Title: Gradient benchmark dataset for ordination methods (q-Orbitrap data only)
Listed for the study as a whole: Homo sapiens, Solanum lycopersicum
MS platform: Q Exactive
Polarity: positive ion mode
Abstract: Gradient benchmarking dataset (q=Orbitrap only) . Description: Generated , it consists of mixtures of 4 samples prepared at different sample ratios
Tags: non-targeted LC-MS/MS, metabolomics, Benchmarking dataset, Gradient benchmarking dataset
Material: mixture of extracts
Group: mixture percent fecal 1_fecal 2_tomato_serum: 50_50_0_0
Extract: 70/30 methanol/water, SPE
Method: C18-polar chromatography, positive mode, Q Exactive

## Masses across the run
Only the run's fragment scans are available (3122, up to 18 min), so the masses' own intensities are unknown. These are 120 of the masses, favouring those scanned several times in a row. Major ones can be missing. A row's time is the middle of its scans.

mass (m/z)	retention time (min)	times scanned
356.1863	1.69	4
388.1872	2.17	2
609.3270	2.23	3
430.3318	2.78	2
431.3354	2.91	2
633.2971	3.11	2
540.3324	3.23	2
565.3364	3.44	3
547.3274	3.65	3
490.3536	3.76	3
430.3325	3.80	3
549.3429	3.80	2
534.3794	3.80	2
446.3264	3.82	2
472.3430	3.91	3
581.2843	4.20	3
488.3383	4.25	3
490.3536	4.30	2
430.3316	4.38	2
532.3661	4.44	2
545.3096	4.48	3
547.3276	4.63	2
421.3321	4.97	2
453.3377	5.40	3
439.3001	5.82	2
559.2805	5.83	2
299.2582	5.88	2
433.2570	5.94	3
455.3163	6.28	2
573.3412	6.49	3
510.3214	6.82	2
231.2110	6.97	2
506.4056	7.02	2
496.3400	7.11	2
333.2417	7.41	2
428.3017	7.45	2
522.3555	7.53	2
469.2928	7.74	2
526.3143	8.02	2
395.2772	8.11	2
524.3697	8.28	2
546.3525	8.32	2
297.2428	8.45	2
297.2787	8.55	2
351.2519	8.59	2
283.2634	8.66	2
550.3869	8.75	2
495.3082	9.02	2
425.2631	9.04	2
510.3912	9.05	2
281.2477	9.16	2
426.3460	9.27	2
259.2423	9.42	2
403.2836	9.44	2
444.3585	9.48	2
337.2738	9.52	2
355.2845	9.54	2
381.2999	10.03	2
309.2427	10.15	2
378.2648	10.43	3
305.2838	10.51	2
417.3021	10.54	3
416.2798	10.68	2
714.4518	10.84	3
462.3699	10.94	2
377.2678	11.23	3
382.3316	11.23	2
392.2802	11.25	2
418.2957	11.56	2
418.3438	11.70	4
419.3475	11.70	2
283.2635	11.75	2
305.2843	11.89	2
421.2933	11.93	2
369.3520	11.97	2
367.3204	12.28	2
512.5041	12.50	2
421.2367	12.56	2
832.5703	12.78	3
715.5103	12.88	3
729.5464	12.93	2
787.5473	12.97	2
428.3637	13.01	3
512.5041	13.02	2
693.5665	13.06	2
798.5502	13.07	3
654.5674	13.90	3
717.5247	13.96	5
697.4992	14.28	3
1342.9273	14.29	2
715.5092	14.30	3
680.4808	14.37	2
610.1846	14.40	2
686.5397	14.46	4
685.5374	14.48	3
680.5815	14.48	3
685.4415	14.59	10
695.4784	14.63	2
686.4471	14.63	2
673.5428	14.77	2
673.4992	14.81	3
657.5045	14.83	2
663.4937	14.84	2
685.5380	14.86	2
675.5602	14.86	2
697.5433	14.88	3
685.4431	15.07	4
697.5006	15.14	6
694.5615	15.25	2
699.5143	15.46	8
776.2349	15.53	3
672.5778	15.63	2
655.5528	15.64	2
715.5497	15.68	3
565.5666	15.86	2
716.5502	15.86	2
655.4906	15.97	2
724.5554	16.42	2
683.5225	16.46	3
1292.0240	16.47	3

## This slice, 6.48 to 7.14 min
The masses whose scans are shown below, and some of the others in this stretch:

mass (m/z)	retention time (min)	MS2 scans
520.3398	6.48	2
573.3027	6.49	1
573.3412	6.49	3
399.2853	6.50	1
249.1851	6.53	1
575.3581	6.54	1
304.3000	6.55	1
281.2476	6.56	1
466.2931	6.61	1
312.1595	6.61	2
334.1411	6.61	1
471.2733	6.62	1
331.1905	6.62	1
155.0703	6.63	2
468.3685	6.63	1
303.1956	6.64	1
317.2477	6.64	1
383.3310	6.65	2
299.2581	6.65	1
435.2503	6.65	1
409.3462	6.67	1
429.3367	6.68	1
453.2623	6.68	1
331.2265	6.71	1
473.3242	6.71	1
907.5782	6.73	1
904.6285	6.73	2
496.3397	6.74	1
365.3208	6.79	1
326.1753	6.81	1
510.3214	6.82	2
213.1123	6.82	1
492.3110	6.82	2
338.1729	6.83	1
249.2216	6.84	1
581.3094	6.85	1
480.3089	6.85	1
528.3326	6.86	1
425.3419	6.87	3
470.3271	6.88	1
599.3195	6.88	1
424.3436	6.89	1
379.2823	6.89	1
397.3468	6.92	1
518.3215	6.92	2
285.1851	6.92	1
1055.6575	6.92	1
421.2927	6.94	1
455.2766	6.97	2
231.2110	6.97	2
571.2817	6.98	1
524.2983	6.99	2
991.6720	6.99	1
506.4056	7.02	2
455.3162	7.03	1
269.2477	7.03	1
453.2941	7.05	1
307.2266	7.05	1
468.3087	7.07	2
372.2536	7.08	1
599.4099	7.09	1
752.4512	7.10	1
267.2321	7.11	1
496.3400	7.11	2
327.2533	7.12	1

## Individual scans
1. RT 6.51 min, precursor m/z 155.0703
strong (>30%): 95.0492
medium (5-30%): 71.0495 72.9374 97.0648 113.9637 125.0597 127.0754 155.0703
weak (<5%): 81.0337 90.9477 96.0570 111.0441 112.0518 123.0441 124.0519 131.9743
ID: Level 3: related to the [M+H]+ ion of 3,4-Dimethoxy-5-hydroxybenzaldehyde, COc1cc(C=O)cc(O)c1OC, with -CO (-27.9949 Da). (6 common, 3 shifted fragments) Ion C8H11O3+, neutral C8H10O3. The scaffold is a hypothesis.
Peaks:
- 95.0492 C6H7O+ loss of C2H4O2
- 123.0441 C7H7O2+ loss of CH4O
- 127.0754 C7H11O2+ loss of CO
- 155.0703 C8H11O3+ (precursor)

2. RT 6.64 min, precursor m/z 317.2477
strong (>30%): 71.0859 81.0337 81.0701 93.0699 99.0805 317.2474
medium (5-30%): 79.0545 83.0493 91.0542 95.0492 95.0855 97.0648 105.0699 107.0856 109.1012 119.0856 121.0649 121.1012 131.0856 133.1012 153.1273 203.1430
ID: Composition C21H33O2+; not identified further.
Ranked candidates for C21H32O2 [M+H]+:
- CCCCCC(=O)C=CC=CCCCCCCCc1ccco1 (in silico) 0.11
- something else 0.89
Peaks:
- 71.0859 C5H11+
- 79.0545 C6H7+
- 81.0337 C5H5O+
- 81.0701 C6H9+
- 83.0493 C5H7O+
- 91.0542 C7H7+
- 93.0699 C7H9+
- 95.0492 C6H7O+
- 95.0855 C7H11+
- 97.0648 C6H9O+
- 99.0805 C6H11O+
- 105.0699 C8H9+
- 107.0856 C8H11+
- 109.1012 C8H13+
- 119.0856 C9H11+ loss of C12H22O2
- 121.0649 C8H9O+ loss of C13H24O
- 131.0856 C10H11+ loss of C11H22O2
- 133.1012 C10H13+ loss of C11H20O2
- 153.1273 C10H17O+ loss of C11H16O
- 203.1430 C14H19O+ loss of C7H14O
- 317.2474 C21H33O2+ (precursor)

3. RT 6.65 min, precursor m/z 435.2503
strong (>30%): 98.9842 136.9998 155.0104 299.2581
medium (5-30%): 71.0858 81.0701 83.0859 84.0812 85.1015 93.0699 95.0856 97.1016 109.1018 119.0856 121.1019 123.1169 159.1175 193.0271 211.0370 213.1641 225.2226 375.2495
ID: A weak lead: LPG 15:0, C21H43O9P, [M+H-2H2O]+.
Peaks:
- 71.0858 C5H11+
- 81.0701 C6H9+
- 83.0859 C6H11+
- 85.1015 C6H13+
- 93.0699 C7H9+
- 95.0856 C7H11+
- 97.1016 C7H13+
- 98.9842 H4O4P+
- 109.1018 C8H13+
- 119.0856 C9H11+
- 123.1169 C9H15+
- 136.9998 C3H6O4P+
- 155.0104 C3H8O5P+
- 159.1175 C12H15+
- 193.0271 C6H10O5P+
- 211.0370 C6H12O6P+
- 213.1641 C16H21+
- 299.2581 C18H35O3+ loss of C3H5O4P

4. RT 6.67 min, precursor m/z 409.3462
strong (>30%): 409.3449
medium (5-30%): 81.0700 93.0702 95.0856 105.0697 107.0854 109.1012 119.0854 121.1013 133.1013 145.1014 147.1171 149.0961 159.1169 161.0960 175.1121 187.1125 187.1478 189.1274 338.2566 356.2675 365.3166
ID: Tentative composition C29H45O+. Another ion of the same compound would help confirm this.
Peaks:
- 81.0700 C6H9+
- 93.0702 C7H9+
- 95.0856 C7H11+
- 105.0697 C8H9+
- 107.0854 C8H11+
- 109.1012 C8H13+
- 119.0854 C9H11+
- 133.1013 C10H13+
- 145.1014 C11H13+
- 147.1171 C11H15+
- 149.0961 C10H13O+
- 159.1169 C12H15+
- 161.0960 C11H13O+
- 175.1121 C12H15O+
- 187.1125 C13H15O+
- 187.1478 C14H19+
- 189.1274 C13H17O+
- 409.3449 C29H45O+ (precursor)

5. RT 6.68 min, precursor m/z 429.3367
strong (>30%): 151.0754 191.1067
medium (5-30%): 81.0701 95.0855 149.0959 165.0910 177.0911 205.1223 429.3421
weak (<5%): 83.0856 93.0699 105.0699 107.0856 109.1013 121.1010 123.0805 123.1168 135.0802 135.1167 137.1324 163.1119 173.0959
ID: Composition C28H45O3+; not identified further. Likely class: Prenol lipids.
Peaks:
- 81.0701 C6H9+
- 95.0855 C7H11+
- 109.1013 C8H13+
- 123.0805 C8H11O+
- 123.1168 C9H15+
- 135.0802 C9H11O+
- 149.0959 C10H13O+
- 151.0754 C9H11O2+
- 165.0910 C10H13O2+
- 177.0911 C11H13O2+
- 191.1067 C12H15O2+
- 205.1223 C13H17O2+

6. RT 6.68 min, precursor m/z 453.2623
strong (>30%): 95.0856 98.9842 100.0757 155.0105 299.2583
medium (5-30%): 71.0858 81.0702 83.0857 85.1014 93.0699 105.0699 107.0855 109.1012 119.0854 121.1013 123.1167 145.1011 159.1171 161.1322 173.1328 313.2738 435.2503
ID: Appears at about the same time as scan 3, and together they fit one molecule, C21H43O9P, as [M+H-2H2O]+ there and [M+H-H2O]+ here. So this ion is probably C21H42O8P+.
Peaks:
- 71.0858 C5H11+
- 81.0702 C6H9+
- 83.0857 C6H11+
- 85.1014 C6H13+
- 93.0699 C7H9+
- 95.0856 C7H11+
- 98.9842 H4O4P+
- 105.0699 C8H9+
- 107.0855 C8H11+
- 109.1012 C8H13+
- 119.0854 C9H11+
- 123.1167 C9H15+
- 145.1011 C11H13+
- 155.0105 C3H8O5P+
- 159.1171 C12H15+
- 161.1322 C12H17+
- 173.1328 C13H17+
- 299.2583 C18H35O3+ loss of C3H7O5P
- 313.2738 C19H37O3+ loss of C2H5O5P
- 435.2503 C21H40O7P+ loss of H2O

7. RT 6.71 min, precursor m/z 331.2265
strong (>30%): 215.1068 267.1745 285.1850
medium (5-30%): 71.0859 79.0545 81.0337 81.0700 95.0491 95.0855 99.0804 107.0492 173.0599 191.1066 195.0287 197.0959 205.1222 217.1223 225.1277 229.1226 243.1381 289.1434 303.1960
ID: Precursor loses C2H6O to 285.1850. Low-mass fragments fit 107.0492 C7H7O+, 99.0804 C6H11O+, 95.0855 C7H11+, 95.0491 C6H7O+, 81.0700 C6H9+, 81.0337 C5H5O+, 79.0545 C6H7+, 71.0859 C5H11+. Ranked ion formulas (unconfirmed): C21H31O3+, score 0.49.

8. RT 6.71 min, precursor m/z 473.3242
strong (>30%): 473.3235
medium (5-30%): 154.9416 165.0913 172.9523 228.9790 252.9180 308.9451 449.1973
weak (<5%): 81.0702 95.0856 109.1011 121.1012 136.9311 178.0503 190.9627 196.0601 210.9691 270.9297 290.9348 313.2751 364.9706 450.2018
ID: Composition C27H46NaO5+; not identified further. Another ion of the same compound would help confirm this.

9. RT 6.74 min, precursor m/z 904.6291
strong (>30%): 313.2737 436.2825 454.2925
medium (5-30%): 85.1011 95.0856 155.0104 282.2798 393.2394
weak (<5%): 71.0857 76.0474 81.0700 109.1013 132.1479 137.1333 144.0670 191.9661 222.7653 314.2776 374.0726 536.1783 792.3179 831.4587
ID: Low-mass fragments fit 95.0856 C7H11+, 85.1011 C6H13+.

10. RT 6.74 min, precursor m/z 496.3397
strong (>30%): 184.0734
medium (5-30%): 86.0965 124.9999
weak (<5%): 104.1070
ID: LPC 16:0, C24H50NO7P, [M+H]+; lysophosphatidylcholine by its class-specific fragments.
Peaks:
- 86.0965 C5H12N+
- 124.9999 C2H6O4P+
- 184.0734 C5H15NO4P+

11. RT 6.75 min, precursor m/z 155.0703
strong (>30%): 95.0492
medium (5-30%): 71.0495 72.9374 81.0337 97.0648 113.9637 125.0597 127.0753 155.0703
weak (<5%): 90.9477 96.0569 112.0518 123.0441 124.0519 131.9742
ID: Level 3: related to the [M+H]+ ion of 3,4-Dimethoxy-5-hydroxybenzaldehyde, COc1cc(C=O)cc(O)c1OC, with -CO (-27.9949 Da). (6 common, 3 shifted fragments) Ion C8H11O3+, neutral C8H10O3. The link is tentative.
Peaks:
- 95.0492 C6H7O+ loss of C2H4O2
- 123.0441 C7H7O2+ loss of CH4O
- 127.0753 C7H11O2+ loss of CO
- 155.0703 C8H11O3+ (precursor)

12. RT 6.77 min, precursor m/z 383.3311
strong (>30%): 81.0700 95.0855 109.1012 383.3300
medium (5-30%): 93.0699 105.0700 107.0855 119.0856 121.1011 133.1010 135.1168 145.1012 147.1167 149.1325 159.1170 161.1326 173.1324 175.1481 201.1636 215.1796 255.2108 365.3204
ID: Composition C27H43O+; not identified further. Likely class: Steroids and steroid derivatives.
Peaks:
- 81.0700 C6H9+
- 93.0699 C7H9+
- 95.0855 C7H11+
- 105.0700 C8H9+
- 107.0855 C8H11+
- 109.1012 C8H13+
- 119.0856 C9H11+
- 133.1010 C10H13+
- 145.1012 C11H13+
- 147.1167 C11H15+
- 149.1325 C11H17+
- 159.1170 C12H15+
- 161.1326 C12H17+
- 173.1324 C13H17+
- 175.1481 C13H19+
- 201.1636 C15H21+ loss of C12H22O
- 215.1796 C16H23+ loss of C11H20O
- 255.2108 C19H27+ loss of C8H16O
- 365.3204 C27H41+ loss of H2O
- 383.3300 C27H43O+ (precursor)

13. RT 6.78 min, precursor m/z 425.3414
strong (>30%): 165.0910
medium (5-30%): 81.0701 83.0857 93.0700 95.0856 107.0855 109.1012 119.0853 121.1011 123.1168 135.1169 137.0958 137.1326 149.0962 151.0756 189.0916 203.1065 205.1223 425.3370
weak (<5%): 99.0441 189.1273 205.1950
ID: [M+H]+ of C29H44O2; a weak lead is alpha-Tocotrienol, CC(C)=CCCC(C)=CCCC(C)=CCCC1(C)CCc2c(C)c(O)c(C)c(C)c2O1 or something close to it.
Ranked candidates:
- alpha-Tocotrienol, CC(C)=CCCC(C)=CCCC(C)=CCCC1(C)CCc2c(C)c(O)c(C)c(C)c2O1 as [M+H]+ 0.30
- C=C(CCC=C(C)CCC=C(C)CCC=C(C)C)CCc1c(C)c(O)c(C)c(C)c1O as [M+H]+ 0.07
- CC(C)=CCCC(C)=CCCC(C)=CCCC(C)(O)CCc1c(C)c(O)c(C)c(C)c1O as [M+H-H2O]+ 0.05
- C=CC(=C(C)CCC=C(C)CCCC(C)C)C1(C)CCc2c(C)c(O)c(C)c(C)c2O1 as [M+H]+ 0.04
- CC(C)=CCCC(C)=CCCC(C)=CCCC(C)(O)CCc1c(C)c(C)c(O)c(O)c1C as [M+H-H2O]+ 0.04
- something else 0.50
Peaks:
- 81.0701 C6H9+
- 83.0857 C6H11+
- 93.0700 C7H9+
- 95.0856 C7H11+
- 99.0441 C5H7O2+
- 107.0855 C8H11+
- 109.1012 C8H13+
- 119.0853 C9H11+
- 123.1168 C9H15+
- 137.0958 C9H13O+
- 137.1326 C10H17+
- 149.0962 C10H13O+
- 151.0756 C9H11O2+
- 165.0910 C10H13O2+
- 189.0916 C12H13O2+
- 189.1273 C13H17O+
- 203.1065 C13H15O2+
- 205.1223 C13H17O2+
- 205.1950 C15H25+
- 425.3370 C29H45O2+ (precursor)

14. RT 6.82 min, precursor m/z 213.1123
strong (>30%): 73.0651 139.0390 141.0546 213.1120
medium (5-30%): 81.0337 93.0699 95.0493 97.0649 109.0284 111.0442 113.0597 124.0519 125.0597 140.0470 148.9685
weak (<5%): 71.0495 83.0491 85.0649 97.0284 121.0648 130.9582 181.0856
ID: Ion C11H17O4+, likely [M+H]+ of C11H16O4; structure open.
Peaks:
- 71.0495 C4H7O+ loss of C7H10O3
- 73.0651 C4H9O+ loss of C7H8O3
- 81.0337 C5H5O+ loss of C6H12O3
- 83.0491 C5H7O+ loss of C6H10O3
- 93.0699 C7H9+ loss of C4H8O4
- 95.0493 C6H7O+ loss of C5H10O3
- 97.0649 C6H9O+ loss of C5H8O3
- 109.0284 C6H5O2+ loss of C5H12O2
- 111.0442 C6H7O2+ loss of C5H10O2
- 113.0597 C6H9O2+ loss of C5H8O2
- 124.0519 C7H8O2+•
- 125.0597 C7H9O2+ loss of C4H8O2
- 139.0390 C7H7O3+ loss of C4H10O
- 141.0546 C7H9O3+ loss of C4H8O
- 213.1120 C11H17O4+ (precursor)

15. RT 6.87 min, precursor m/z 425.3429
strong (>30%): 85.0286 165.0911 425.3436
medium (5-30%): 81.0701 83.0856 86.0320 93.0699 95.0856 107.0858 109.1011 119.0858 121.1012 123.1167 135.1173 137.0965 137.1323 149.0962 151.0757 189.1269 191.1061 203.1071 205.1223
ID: [M+H]+ of C29H44O2; a weak lead is alpha-Tocotrienol, CC(C)=CCCC(C)=CCCC(C)=CCCC1(C)CCc2c(C)c(O)c(C)c(C)c2O1 or something close to it. Likely class: Prenol lipids.
Ranked candidates for C29H44O2 [M+H]+:
- alpha-Tocotrienol, CC(C)=CCCC(C)=CCCC(C)=CCCC1(C)CCc2c(C)c(O)c(C)c(C)c2O1 0.24
- C=C(CCC=C(C)CCC=C(C)CCC=C(C)C)CCc1c(C)c(O)c(C)c(C)c1O 0.06
- C=CC(=C(C)CCC=C(C)CCCC(C)C)C1(C)CCc2c(C)c(O)c(C)c(C)c2O1 0.04
- something else 0.66
Peaks:
- 81.0701 C6H9+
- 83.0856 C6H11+
- 85.0286 C4H5O2+
- 93.0699 C7H9+
- 95.0856 C7H11+
- 107.0858 C8H11+
- 109.1011 C8H13+
- 119.0858 C9H11+
- 123.1167 C9H15+
- 137.0965 C9H13O+
- 137.1323 C10H17+
- 149.0962 C10H13O+
- 151.0757 C9H11O2+
- 165.0911 C10H13O2+
- 189.1269 C13H17O+
- 191.1061 C12H15O2+
- 203.1071 C13H15O2+
- 205.1223 C13H17O2+
- 425.3436 C29H45O2+ (precursor)

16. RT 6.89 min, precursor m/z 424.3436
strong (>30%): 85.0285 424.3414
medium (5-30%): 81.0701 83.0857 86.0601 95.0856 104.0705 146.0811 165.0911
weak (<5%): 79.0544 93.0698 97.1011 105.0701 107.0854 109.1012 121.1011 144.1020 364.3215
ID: Tentative composition C25H46NO4+.
Peaks:
- 81.0701 C6H9+
- 83.0857 C6H11+
- 85.0285 C4H5O2+
- 86.0601 C4H8NO+
- 95.0856 C7H11+
- 104.0705 C4H10NO2+
- 109.1012 C8H13+
- 146.0811 C6H12NO3+
- 165.0911 C10H13O2+
- 424.3414 C25H46NO4+ (precursor)

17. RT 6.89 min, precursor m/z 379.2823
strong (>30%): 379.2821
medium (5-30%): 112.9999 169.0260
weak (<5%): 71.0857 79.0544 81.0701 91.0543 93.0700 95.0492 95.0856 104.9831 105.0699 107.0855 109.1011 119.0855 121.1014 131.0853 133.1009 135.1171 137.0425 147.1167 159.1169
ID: Low-mass fragments fit 159.1169 C12H15+, 147.1167 C11H15+, 133.1009 C10H13+, 131.0853 C10H11+, 119.0855 C9H11+, 109.1011 C8H13+, 107.0855 C8H11+, 105.0699 C8H9+, 95.0856 C7H11+, 95.0492 C6H7O+, 93.0700 C7H9+, 91.0543 C7H7+, 81.0701 C6H9+, 79.0544 C6H7+, 71.0857 C5H11+. Ranked ion formulas (unconfirmed): C21H40NaO4+, score 0.12.

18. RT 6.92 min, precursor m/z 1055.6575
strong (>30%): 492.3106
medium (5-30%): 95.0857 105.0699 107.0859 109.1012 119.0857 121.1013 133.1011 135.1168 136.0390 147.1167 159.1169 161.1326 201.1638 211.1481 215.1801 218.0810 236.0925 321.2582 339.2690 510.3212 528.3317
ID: Tentative composition C62H91N2O12+.
Ranked candidates for C31H45NO6 [2M+H]+:
- CC(CCC(=O)Nc1ccc(O)c(C(=O)O)c1)C1CCC2C3CCC4CC(O)CCC4(C)C3CC(O)C12C (in silico) 0.12
- CC(CCC(=O)Nc1ccc(O)c(C(=O)O)c1)C1CCC2C3C(O)CC4CC(O)CCC4(C)C3CCC12C 0.06
- CC(CCC(=O)c1ccc(O)c(C(=O)O)c1N)C1CCC2C3C(O)CC4CC(O)CCC4(C)C3CCC12C 0.04
- something else 0.78
Peaks:
- 95.0857 C7H11+
- 105.0699 C8H9+
- 107.0859 C8H11+
- 109.1012 C8H13+
- 119.0857 C9H11+
- 133.1011 C10H13+
- 136.0390 C7H6NO2+
- 147.1167 C11H15+
- 159.1169 C12H15+
- 161.1326 C12H17+
- 201.1638 C15H21+
- 211.1481 C16H19+
- 215.1801 C16H23+
- 218.0810 C12H12NO3+
- 236.0925 C12H14NO4+
- 321.2582 C24H33+
- 339.2690 C24H35O+
- 492.3106 C31H42NO4+
- 510.3212 C31H44NO5+

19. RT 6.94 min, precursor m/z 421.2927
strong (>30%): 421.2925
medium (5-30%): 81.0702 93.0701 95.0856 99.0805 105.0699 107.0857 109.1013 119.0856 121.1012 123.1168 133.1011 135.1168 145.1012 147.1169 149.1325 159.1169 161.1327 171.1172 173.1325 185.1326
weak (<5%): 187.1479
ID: Low-mass fragments fit 173.1325 C13H17+, 171.1172 C13H15+, 161.1327 C12H17+, 159.1169 C12H15+, 149.1325 C11H17+, 147.1169 C11H15+, 145.1012 C11H13+, 133.1011 C10H13+, 123.1168 C9H15+, 119.0856 C9H11+, 109.1013 C8H13+, 107.0857 C8H11+, 105.0699 C8H9+, 99.0805 C6H11O+, 95.0856 C7H11+, 93.0701 C7H9+, 81.0702 C6H9+. Ranked ion formulas (unconfirmed): C29H41S+, score 0.16; C23H42NaO5+, score 0.14.

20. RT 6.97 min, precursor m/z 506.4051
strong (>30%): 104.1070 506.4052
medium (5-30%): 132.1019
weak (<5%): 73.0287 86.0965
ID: Low-mass fragments fit 132.1019 C6H14NO2+, 104.1070 C5H14NO+. Possible markers: 104.1070 (choline). Ranked ion formulas (unconfirmed): C27H56NO7+, score 0.87.

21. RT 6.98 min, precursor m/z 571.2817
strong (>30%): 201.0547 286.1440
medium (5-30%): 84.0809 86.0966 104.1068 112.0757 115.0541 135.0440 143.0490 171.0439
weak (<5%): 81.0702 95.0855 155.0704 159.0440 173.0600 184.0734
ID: Composition C34H39N2O6+; not identified further. Likely class: Benzodioxoles.
Peaks:
- 84.0809 C5H10N+
- 86.0966 C5H12N+
- 104.1068 C5H14NO+
- 112.0757 C6H10NO+
- 115.0541 C9H7+
- 135.0440 C8H7O2+
- 143.0490 C10H7O+
- 155.0704 C8H11O3+
- 171.0439 C11H7O2+
- 173.0600 C11H9O2+
- 201.0547 C12H9O3+
- 286.1440 C17H20NO3+

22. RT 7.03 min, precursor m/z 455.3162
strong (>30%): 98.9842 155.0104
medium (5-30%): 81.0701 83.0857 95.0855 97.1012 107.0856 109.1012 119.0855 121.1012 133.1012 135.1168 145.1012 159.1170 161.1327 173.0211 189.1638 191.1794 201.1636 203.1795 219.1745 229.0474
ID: Tentative composition C29H43O4+. Much of the strong signal is not assigned to this ion.

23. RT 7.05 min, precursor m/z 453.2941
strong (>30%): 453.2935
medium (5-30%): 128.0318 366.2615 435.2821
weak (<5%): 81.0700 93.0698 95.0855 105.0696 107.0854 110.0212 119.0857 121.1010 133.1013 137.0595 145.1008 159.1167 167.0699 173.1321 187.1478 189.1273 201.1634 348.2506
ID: Ion C22H42N2NaO6+, likely [M+Na]+ of C22H42N2O6; structure open. Likely class: Carboxylic acids and derivatives. A better scan would help confirm this.
Peaks:
- 81.0700 C6H9+
- 93.0698 C7H9+
- 95.0855 C7H11+
- 105.0696 C8H9+
- 107.0854 C8H11+
- 110.0212 C3H5NNaO2+
- 119.0857 C9H11+
- 128.0318 C3H7NNaO3+
- 133.1013 C10H13+
- 137.0595 C8H9O2+
- 145.1008 C11H13+
- 159.1167 C12H15+
- 167.0699 C9H11O3+
- 173.1321 C13H17+
- 187.1478 C14H19+
- 189.1273 C13H17O+
- 201.1634 C15H21+
- 348.2506 C19H35NNaO3+ loss of C3H7NO3
- 366.2615 C19H37NNaO4+ loss of C3H5NO2
- 435.2821 C22H40N2NaO5+ loss of H2O
- 453.2935 C22H42N2NaO6+ (precursor)

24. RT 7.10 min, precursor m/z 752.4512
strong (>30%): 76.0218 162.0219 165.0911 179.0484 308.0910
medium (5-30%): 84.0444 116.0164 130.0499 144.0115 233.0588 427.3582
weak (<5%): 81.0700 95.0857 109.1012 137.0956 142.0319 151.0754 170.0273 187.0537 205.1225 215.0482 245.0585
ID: Ion C39H66N3O9S+, likely [M+H]+ of C39H65N3O9S; structure open.
Peaks:
- 76.0218 C2H6NS+
- 84.0444 C4H6NO+
- 116.0164 C4H6NOS+
- 130.0499 C5H8NO3+
- 144.0115 C5H6NO2S+
- 162.0219 C5H8NO3S+
- 165.0911 C10H13O2+
- 233.0588 C8H13N2O4S+
- 427.3582 C29H47O2+

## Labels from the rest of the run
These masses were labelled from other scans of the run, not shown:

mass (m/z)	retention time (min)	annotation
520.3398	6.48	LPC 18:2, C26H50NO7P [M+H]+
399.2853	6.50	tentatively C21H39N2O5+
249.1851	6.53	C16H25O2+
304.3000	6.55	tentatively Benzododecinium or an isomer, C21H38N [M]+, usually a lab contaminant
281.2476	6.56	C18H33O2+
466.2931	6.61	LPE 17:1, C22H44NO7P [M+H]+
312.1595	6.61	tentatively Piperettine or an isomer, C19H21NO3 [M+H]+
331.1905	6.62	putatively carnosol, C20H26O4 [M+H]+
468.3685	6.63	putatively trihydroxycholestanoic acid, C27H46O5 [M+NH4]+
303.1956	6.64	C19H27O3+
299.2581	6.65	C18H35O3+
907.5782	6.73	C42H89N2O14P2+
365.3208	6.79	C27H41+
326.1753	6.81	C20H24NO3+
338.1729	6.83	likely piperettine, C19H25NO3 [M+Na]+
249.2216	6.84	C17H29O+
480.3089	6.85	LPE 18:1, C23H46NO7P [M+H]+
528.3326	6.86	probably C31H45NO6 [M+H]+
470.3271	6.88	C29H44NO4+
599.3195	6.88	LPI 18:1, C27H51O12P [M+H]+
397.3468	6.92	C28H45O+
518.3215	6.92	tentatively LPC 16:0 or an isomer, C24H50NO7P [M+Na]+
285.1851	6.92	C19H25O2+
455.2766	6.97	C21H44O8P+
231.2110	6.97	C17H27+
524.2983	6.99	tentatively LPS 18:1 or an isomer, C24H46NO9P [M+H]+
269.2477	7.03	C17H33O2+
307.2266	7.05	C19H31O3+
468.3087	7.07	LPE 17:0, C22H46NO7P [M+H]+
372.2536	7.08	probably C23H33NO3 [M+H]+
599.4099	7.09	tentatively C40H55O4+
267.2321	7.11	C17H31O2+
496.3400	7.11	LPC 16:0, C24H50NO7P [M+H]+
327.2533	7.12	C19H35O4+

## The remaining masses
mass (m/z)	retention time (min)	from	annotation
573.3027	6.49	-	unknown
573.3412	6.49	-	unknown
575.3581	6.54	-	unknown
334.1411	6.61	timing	probably [M+Na]+ of the molecule that gives 312.1595 (tentatively Piperettine or an isomer)
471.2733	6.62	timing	probably [M+H]+ of the molecule that gives 435.2503 (tentatively LPG 15:0)
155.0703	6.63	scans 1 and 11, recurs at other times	probably C8H10O3 [M+H]+ (perhaps background, or a peak's tail)
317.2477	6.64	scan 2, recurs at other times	C21H33O2+ (perhaps background, or a peak's tail)
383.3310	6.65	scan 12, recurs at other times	C27H43O+ (perhaps background, or a peak's tail)
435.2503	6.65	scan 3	tentatively LPG 15:0, C21H43O9P [M+H-2H2O]+
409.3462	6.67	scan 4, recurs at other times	tentatively C29H45O+ (perhaps background, or a peak's tail)
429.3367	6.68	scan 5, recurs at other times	C28H45O3+ (perhaps background, or a peak's tail)
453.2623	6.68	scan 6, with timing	probably [M+H-H2O]+ of the molecule that gives 435.2503 (tentatively LPG 15:0)
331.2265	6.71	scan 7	unknown
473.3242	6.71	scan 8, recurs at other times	probably C27H46NaO5+ (perhaps background, or a peak's tail)
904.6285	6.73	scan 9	unknown
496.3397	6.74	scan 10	LPC 16:0, C24H50NO7P [M+H]+
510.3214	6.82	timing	probably [M+H-H2O]+ of the molecule that gives 528.3326 (C31H45NO6)
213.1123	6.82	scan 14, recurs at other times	probably C11H16O4 [M+H]+ (perhaps background, or a peak's tail)
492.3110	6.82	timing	probably [M+H-2H2O]+ of the molecule that gives 528.3326 (C31H45NO6)
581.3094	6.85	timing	probably [M+H-H2O]+ of the molecule that gives 599.3195 (LPI 18:1)
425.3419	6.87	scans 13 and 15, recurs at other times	tentatively alpha-Tocotrienol or an isomer, C29H44O2 [M+H]+ (perhaps background, or a peak's tail)
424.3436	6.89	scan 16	tentatively C25H46NO4+
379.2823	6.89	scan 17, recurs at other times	unknown (perhaps background, or a peak's tail)
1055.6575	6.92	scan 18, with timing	probably [2M+H]+ of the molecule that gives 528.3326 (C31H45NO6)
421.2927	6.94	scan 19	unknown
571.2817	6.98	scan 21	C34H39N2O6+
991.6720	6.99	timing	probably [2M+H]+ of the molecule that gives 518.3215 (tentatively LPC 16:0 or an isomer)
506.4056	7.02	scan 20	unknown
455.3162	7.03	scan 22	tentatively C29H43O4+ (the spectrum may be mixed)
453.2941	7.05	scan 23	probably C22H42N2O6 [M+Na]+
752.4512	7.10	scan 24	probably C39H65N3O9S [M+H]+

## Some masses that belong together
- At 6.61 min, 2 masses probably come from one molecule, tentatively Piperettine or an isomer (C19H21NO3): 312.1595 [M+H]+ and 334.1411 [M+Na]+.
- At 6.65 min, 3 masses probably come from one molecule, tentatively LPG 15:0 (C21H43O9P): 435.2503 [M+H-2H2O]+, 471.2733 [M+H]+ and 453.2623 [M+H-H2O]+.
- At 6.86 min, 4 masses probably come from one molecule, C31H45NO6: 528.3326 [M+H]+, 510.3214 [M+H-H2O]+, 492.3110 [M+H-2H2O]+ and 1055.6575 [2M+H]+.
- At 6.88 min, 2 masses probably come from one molecule, LPI 18:1 (C27H51O12P): 599.3195 [M+H]+ and 581.3094 [M+H-H2O]+.
- At 6.92 min, 2 masses probably come from one molecule, tentatively LPC 16:0 or an isomer (C24H50NO7P): 518.3215 [M+Na]+ and 991.6720 [2M+H]+.